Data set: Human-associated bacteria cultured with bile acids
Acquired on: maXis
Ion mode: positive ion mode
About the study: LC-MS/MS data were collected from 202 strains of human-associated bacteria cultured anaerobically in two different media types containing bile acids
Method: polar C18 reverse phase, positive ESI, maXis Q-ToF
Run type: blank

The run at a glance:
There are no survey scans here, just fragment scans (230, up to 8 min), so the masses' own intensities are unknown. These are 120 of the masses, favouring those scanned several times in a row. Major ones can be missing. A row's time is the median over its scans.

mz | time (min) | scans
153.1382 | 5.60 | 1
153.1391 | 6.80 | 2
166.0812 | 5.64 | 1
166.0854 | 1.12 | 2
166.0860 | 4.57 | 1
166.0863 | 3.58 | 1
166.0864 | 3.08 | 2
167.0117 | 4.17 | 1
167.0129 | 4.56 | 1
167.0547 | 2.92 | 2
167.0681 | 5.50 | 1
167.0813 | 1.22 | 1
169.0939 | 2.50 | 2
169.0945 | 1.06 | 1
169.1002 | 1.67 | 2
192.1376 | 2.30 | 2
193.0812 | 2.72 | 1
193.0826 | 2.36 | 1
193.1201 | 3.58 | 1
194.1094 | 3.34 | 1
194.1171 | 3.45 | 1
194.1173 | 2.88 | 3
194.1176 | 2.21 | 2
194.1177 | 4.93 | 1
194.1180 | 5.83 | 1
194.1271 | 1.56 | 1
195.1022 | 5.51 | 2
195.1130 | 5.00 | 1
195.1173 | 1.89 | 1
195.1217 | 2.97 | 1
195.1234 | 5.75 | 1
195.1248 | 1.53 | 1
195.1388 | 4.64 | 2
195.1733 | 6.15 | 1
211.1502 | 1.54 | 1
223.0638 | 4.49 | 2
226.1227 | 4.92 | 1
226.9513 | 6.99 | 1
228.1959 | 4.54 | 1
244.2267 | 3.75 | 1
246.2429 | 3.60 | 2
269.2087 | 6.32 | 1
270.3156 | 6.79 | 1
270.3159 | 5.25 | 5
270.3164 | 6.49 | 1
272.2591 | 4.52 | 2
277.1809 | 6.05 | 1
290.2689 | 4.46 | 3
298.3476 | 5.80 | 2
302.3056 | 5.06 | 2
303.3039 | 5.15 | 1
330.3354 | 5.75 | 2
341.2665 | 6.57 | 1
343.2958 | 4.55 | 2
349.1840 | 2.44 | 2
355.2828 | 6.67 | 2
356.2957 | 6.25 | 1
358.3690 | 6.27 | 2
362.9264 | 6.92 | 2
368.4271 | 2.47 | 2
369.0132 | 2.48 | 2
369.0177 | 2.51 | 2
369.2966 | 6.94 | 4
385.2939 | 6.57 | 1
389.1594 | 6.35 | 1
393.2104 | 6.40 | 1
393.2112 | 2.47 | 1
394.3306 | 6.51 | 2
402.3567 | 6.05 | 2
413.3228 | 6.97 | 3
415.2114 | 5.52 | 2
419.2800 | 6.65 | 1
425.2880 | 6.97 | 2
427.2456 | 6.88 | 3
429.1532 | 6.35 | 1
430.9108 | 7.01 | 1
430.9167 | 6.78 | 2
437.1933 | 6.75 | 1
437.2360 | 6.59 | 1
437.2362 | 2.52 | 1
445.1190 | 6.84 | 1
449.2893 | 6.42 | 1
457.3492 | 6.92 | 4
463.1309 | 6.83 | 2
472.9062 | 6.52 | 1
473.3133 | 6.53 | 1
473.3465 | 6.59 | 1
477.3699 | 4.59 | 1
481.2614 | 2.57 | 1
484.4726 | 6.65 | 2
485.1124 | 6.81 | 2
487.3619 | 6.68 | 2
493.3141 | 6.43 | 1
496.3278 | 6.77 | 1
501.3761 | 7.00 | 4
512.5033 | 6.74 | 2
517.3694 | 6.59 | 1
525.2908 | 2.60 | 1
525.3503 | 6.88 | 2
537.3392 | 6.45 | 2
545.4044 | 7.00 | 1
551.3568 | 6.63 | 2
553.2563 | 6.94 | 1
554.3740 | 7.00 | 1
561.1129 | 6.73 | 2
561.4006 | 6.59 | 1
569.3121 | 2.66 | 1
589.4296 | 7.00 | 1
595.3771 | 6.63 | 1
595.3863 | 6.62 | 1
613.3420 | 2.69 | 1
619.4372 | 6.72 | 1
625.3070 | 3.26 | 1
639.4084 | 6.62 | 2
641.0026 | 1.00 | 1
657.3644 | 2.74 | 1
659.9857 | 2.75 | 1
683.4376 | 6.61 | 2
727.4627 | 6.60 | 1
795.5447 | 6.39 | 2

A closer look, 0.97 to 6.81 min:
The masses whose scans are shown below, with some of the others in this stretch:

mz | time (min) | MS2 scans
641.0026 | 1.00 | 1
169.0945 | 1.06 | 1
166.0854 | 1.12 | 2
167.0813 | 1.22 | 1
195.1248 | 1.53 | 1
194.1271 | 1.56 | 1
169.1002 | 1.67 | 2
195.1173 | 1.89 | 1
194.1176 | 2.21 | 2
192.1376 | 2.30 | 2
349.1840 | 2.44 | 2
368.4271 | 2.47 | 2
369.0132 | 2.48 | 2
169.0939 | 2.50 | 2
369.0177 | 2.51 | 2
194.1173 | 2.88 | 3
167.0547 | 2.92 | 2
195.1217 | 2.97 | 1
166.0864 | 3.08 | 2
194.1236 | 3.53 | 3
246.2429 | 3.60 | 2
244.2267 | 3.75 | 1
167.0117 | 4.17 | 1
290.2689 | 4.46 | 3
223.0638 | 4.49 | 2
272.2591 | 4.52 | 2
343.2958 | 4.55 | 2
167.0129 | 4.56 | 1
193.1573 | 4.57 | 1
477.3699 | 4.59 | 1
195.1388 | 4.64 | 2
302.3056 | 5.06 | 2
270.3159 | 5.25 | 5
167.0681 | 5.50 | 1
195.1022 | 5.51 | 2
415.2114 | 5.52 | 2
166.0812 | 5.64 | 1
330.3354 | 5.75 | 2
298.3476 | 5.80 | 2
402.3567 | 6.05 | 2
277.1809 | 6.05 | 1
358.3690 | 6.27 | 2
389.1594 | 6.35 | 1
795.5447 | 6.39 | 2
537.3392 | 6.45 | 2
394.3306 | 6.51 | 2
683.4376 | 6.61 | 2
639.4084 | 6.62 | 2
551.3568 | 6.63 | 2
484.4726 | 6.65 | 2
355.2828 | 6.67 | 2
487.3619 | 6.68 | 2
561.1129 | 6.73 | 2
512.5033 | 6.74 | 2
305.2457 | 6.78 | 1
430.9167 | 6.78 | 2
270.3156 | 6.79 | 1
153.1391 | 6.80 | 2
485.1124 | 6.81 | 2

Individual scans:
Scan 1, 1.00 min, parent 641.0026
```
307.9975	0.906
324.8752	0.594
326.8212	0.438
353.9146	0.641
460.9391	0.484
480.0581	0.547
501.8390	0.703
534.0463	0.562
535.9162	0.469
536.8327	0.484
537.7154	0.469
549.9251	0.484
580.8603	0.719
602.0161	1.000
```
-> Reads as inorganic or metal-containing ion. (p = 0.65)

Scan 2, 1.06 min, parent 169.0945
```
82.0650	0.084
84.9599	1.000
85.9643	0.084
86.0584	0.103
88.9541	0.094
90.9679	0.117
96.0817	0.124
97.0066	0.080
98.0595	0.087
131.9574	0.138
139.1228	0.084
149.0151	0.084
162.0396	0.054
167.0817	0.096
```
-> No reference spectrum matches. No confident formula. By mass alone: 96.0817 C6H10N+.

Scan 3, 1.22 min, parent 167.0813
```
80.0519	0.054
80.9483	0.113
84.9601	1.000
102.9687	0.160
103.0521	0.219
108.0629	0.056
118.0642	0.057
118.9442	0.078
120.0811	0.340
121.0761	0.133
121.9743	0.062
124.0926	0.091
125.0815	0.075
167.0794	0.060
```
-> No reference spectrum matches. No confident formula. Mass differences fit CH2O2 to 121.0761. By mass alone: 125.0815 C5H9N4+, 121.0761 C7H9N2+, 120.0811 C8H10N+, 118.0642 C8H8N+.

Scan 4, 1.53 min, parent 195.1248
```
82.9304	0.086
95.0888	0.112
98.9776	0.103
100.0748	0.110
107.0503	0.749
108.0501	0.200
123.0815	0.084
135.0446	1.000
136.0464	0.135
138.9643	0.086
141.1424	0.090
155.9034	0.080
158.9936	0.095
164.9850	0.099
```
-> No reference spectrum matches. No confident formula.

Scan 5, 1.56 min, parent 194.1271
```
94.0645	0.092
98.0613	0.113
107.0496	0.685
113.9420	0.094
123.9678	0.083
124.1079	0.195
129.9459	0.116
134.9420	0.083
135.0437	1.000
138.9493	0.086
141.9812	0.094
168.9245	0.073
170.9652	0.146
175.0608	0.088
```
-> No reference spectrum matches. No confident formula. By mass alone: 94.0645 C6H8N+.

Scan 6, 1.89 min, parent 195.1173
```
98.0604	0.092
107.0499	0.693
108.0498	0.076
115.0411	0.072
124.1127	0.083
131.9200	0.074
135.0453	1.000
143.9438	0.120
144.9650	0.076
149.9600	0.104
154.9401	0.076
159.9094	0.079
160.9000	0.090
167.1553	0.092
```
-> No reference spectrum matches. No confident formula.

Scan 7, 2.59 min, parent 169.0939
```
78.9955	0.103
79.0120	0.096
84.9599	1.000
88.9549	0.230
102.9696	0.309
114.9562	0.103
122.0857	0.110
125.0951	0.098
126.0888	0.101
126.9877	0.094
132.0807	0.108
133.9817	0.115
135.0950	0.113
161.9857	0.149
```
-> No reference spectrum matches. No confident formula. Mass differences fit HNCO to 126.0888.

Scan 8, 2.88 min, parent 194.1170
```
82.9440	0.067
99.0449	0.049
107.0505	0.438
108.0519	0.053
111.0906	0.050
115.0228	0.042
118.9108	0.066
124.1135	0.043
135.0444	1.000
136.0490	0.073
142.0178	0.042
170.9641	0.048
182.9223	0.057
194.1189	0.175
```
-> The ion is C11H16NO2+. A better scan would help confirm this. (p = 0.97).
Annotated peaks:
  99.0449: C5H7O2+ (C6H9N lost)
  135.0444: C8H7O2+ (C3H9N lost)
  194.1189: C11H16NO2+ (precursor)

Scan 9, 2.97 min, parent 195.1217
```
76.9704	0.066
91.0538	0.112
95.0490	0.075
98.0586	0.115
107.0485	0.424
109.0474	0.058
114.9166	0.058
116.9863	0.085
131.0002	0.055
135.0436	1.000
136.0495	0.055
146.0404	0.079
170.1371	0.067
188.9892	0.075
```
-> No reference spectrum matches. No confident formula. By mass alone: 91.0538 C7H7+.

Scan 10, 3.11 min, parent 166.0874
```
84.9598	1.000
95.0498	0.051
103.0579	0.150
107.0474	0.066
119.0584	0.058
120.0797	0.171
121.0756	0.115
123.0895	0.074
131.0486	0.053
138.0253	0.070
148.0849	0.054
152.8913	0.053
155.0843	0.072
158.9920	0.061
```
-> Best ion formula, uncertain: C9H12NO2+. A better scan would help confirm this. Much of the strong signal is not assigned to this ion.

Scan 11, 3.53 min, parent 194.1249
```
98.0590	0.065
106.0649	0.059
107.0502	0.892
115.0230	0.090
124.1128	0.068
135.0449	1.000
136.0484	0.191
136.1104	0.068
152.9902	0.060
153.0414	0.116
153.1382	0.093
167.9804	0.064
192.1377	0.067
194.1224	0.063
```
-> Best ion formula, uncertain: C12H17O2+. The selected precursor is its M+1 isotope peak.

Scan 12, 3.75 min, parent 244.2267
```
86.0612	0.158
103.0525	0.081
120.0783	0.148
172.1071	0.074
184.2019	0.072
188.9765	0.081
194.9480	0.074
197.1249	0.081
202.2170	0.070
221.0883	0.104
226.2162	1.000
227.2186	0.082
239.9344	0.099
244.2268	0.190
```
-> Ion C14H30NO2+, likely [M+H]+ of C14H29NO2; structure open. (p = 0.78).
Annotated peaks:
  202.2170: C12H28NO+ (C2H2O lost)
  226.2162: C14H28NO+ (H2O lost)
  244.2268: C14H30NO2+ (precursor)

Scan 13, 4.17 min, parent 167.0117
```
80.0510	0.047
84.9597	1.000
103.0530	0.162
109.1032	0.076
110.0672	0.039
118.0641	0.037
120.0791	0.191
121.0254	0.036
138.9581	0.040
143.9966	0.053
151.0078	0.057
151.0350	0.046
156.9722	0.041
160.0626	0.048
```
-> Reads as inorganic or metal-containing ion. (p = 0.80)

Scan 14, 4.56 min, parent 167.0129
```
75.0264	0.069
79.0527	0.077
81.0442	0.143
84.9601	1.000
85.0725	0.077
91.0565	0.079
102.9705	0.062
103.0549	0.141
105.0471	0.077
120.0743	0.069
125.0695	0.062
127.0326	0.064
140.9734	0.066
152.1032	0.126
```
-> Reads as inorganic or metal-containing ion. A better scan would help confirm this. (p = 0.72)

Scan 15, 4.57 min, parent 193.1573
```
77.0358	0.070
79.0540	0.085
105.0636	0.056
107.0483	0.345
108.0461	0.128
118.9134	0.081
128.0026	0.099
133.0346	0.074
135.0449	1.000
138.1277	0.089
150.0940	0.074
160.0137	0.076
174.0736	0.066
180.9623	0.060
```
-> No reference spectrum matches. No confident formula. By mass alone: 138.1277 C9H16N+, 79.0540 C6H7+.

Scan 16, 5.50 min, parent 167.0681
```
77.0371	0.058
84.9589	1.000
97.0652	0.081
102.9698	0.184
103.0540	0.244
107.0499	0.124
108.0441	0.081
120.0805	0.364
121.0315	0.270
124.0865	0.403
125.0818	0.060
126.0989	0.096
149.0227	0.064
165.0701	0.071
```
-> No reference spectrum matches. No confident formula. By mass alone: 103.0540 C8H7+, 97.0652 C6H9O+.

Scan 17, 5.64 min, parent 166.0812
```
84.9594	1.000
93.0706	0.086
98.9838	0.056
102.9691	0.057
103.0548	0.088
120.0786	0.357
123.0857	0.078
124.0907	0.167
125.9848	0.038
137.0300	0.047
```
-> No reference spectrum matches. No confident formula. By mass alone: 93.0706 C7H9+.

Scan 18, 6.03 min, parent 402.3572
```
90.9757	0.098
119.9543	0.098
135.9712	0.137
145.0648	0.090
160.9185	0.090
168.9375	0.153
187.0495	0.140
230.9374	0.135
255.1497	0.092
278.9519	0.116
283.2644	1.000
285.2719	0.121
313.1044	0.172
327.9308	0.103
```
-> Best ion formula, uncertain: C23H48NO4+. Much of the strong signal is not assigned to this ion.

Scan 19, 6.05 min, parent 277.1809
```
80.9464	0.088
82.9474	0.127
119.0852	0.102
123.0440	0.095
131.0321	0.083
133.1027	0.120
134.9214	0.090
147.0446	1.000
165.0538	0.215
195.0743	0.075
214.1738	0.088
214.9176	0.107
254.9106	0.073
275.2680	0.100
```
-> The ion is C17H25O3+. A better scan would help confirm this. (p = 0.91).
Ranked candidates for C17H24O3 [M+H]+:
  0.08 3-(4-octoxyphenyl)prop-2-enoic acid, CCCCCCCCOc1ccc(C=CC(=O)O)cc1
  0.03 octyl (E)-3-(4-hydroxyphenyl)prop-2-enoate, CCCCCCCCOC(=O)C=Cc1ccc(O)cc1
  0.89 none of these
Annotated peaks:
  119.0852: C9H11+ (C8H14O3 lost)
  123.0440: C7H7O2+ (C10H18O lost)
  147.0446: C9H7O2+ (C8H18O lost)
  165.0538: C9H9O3+ (C8H16 lost)

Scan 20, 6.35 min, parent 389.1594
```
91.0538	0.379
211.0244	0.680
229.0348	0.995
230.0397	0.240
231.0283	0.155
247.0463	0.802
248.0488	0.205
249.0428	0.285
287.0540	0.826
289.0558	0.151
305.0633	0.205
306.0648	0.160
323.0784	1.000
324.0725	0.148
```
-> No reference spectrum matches. No confident formula. By mass alone: 91.0538 C7H7+.

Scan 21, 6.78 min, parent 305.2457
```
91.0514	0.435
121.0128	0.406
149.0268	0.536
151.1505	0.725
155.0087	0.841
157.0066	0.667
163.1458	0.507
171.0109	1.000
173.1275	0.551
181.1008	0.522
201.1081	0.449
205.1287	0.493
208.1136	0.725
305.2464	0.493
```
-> Best ion formula, uncertain: C18H34NaO2+. This ion alone may not settle the call.

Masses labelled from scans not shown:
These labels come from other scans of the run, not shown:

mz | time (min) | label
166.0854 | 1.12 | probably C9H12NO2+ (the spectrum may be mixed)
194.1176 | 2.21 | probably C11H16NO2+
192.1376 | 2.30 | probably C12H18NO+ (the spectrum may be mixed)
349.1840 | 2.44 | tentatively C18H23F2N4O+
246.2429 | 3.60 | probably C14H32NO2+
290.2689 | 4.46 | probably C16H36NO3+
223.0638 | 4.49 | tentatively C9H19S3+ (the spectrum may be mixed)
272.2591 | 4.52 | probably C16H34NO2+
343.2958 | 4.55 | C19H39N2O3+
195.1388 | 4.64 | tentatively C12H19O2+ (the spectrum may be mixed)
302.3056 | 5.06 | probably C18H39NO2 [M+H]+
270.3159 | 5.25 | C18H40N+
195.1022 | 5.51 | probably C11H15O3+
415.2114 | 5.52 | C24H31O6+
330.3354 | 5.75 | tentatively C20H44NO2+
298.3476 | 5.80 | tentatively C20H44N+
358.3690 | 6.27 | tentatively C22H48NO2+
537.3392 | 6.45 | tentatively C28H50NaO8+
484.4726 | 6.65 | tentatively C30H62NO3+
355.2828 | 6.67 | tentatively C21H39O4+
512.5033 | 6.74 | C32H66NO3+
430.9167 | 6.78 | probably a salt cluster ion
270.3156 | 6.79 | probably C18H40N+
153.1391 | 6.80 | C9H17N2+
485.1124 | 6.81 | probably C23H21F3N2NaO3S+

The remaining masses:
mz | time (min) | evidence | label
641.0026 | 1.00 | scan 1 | probably an inorganic or metal-containing ion
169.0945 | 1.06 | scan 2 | not assigned
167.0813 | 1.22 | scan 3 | not assigned
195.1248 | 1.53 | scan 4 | not assigned
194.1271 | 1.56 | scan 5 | not assigned
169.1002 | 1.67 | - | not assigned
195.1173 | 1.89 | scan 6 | not assigned
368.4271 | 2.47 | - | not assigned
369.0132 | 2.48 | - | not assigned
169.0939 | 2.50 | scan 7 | not assigned
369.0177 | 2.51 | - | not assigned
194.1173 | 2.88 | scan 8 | probably C11H16NO2+
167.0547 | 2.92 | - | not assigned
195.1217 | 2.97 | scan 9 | not assigned
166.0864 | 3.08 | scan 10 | tentatively C9H12NO2+ (the spectrum may be mixed)
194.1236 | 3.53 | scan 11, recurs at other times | perhaps an isotope peak of C12H17O2+ (perhaps background, or a peak's tail)
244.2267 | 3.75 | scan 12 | probably C14H29NO2 [M+H]+
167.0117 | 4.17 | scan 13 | probably an inorganic or metal-containing ion
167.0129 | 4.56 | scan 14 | probably an inorganic or metal-containing ion
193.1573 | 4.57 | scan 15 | not assigned
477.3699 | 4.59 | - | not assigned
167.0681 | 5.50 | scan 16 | not assigned
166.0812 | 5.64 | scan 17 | not assigned
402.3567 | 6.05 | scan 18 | tentatively C23H48NO4+ (the spectrum may be mixed)
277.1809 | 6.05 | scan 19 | probably C17H25O3+
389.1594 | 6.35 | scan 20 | not assigned
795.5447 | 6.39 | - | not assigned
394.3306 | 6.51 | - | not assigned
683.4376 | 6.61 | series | likely a PEG-type polymer or detergent, in a series 44.026 Da apart in neutral mass
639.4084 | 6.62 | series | likely a PEG-type polymer or detergent, in a series 44.026 Da apart in neutral mass
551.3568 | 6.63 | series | likely a PEG-type polymer or detergent, in a series 44.026 Da apart in neutral mass
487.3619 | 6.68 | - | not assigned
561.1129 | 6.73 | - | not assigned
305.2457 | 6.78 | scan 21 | tentatively C18H34NaO2+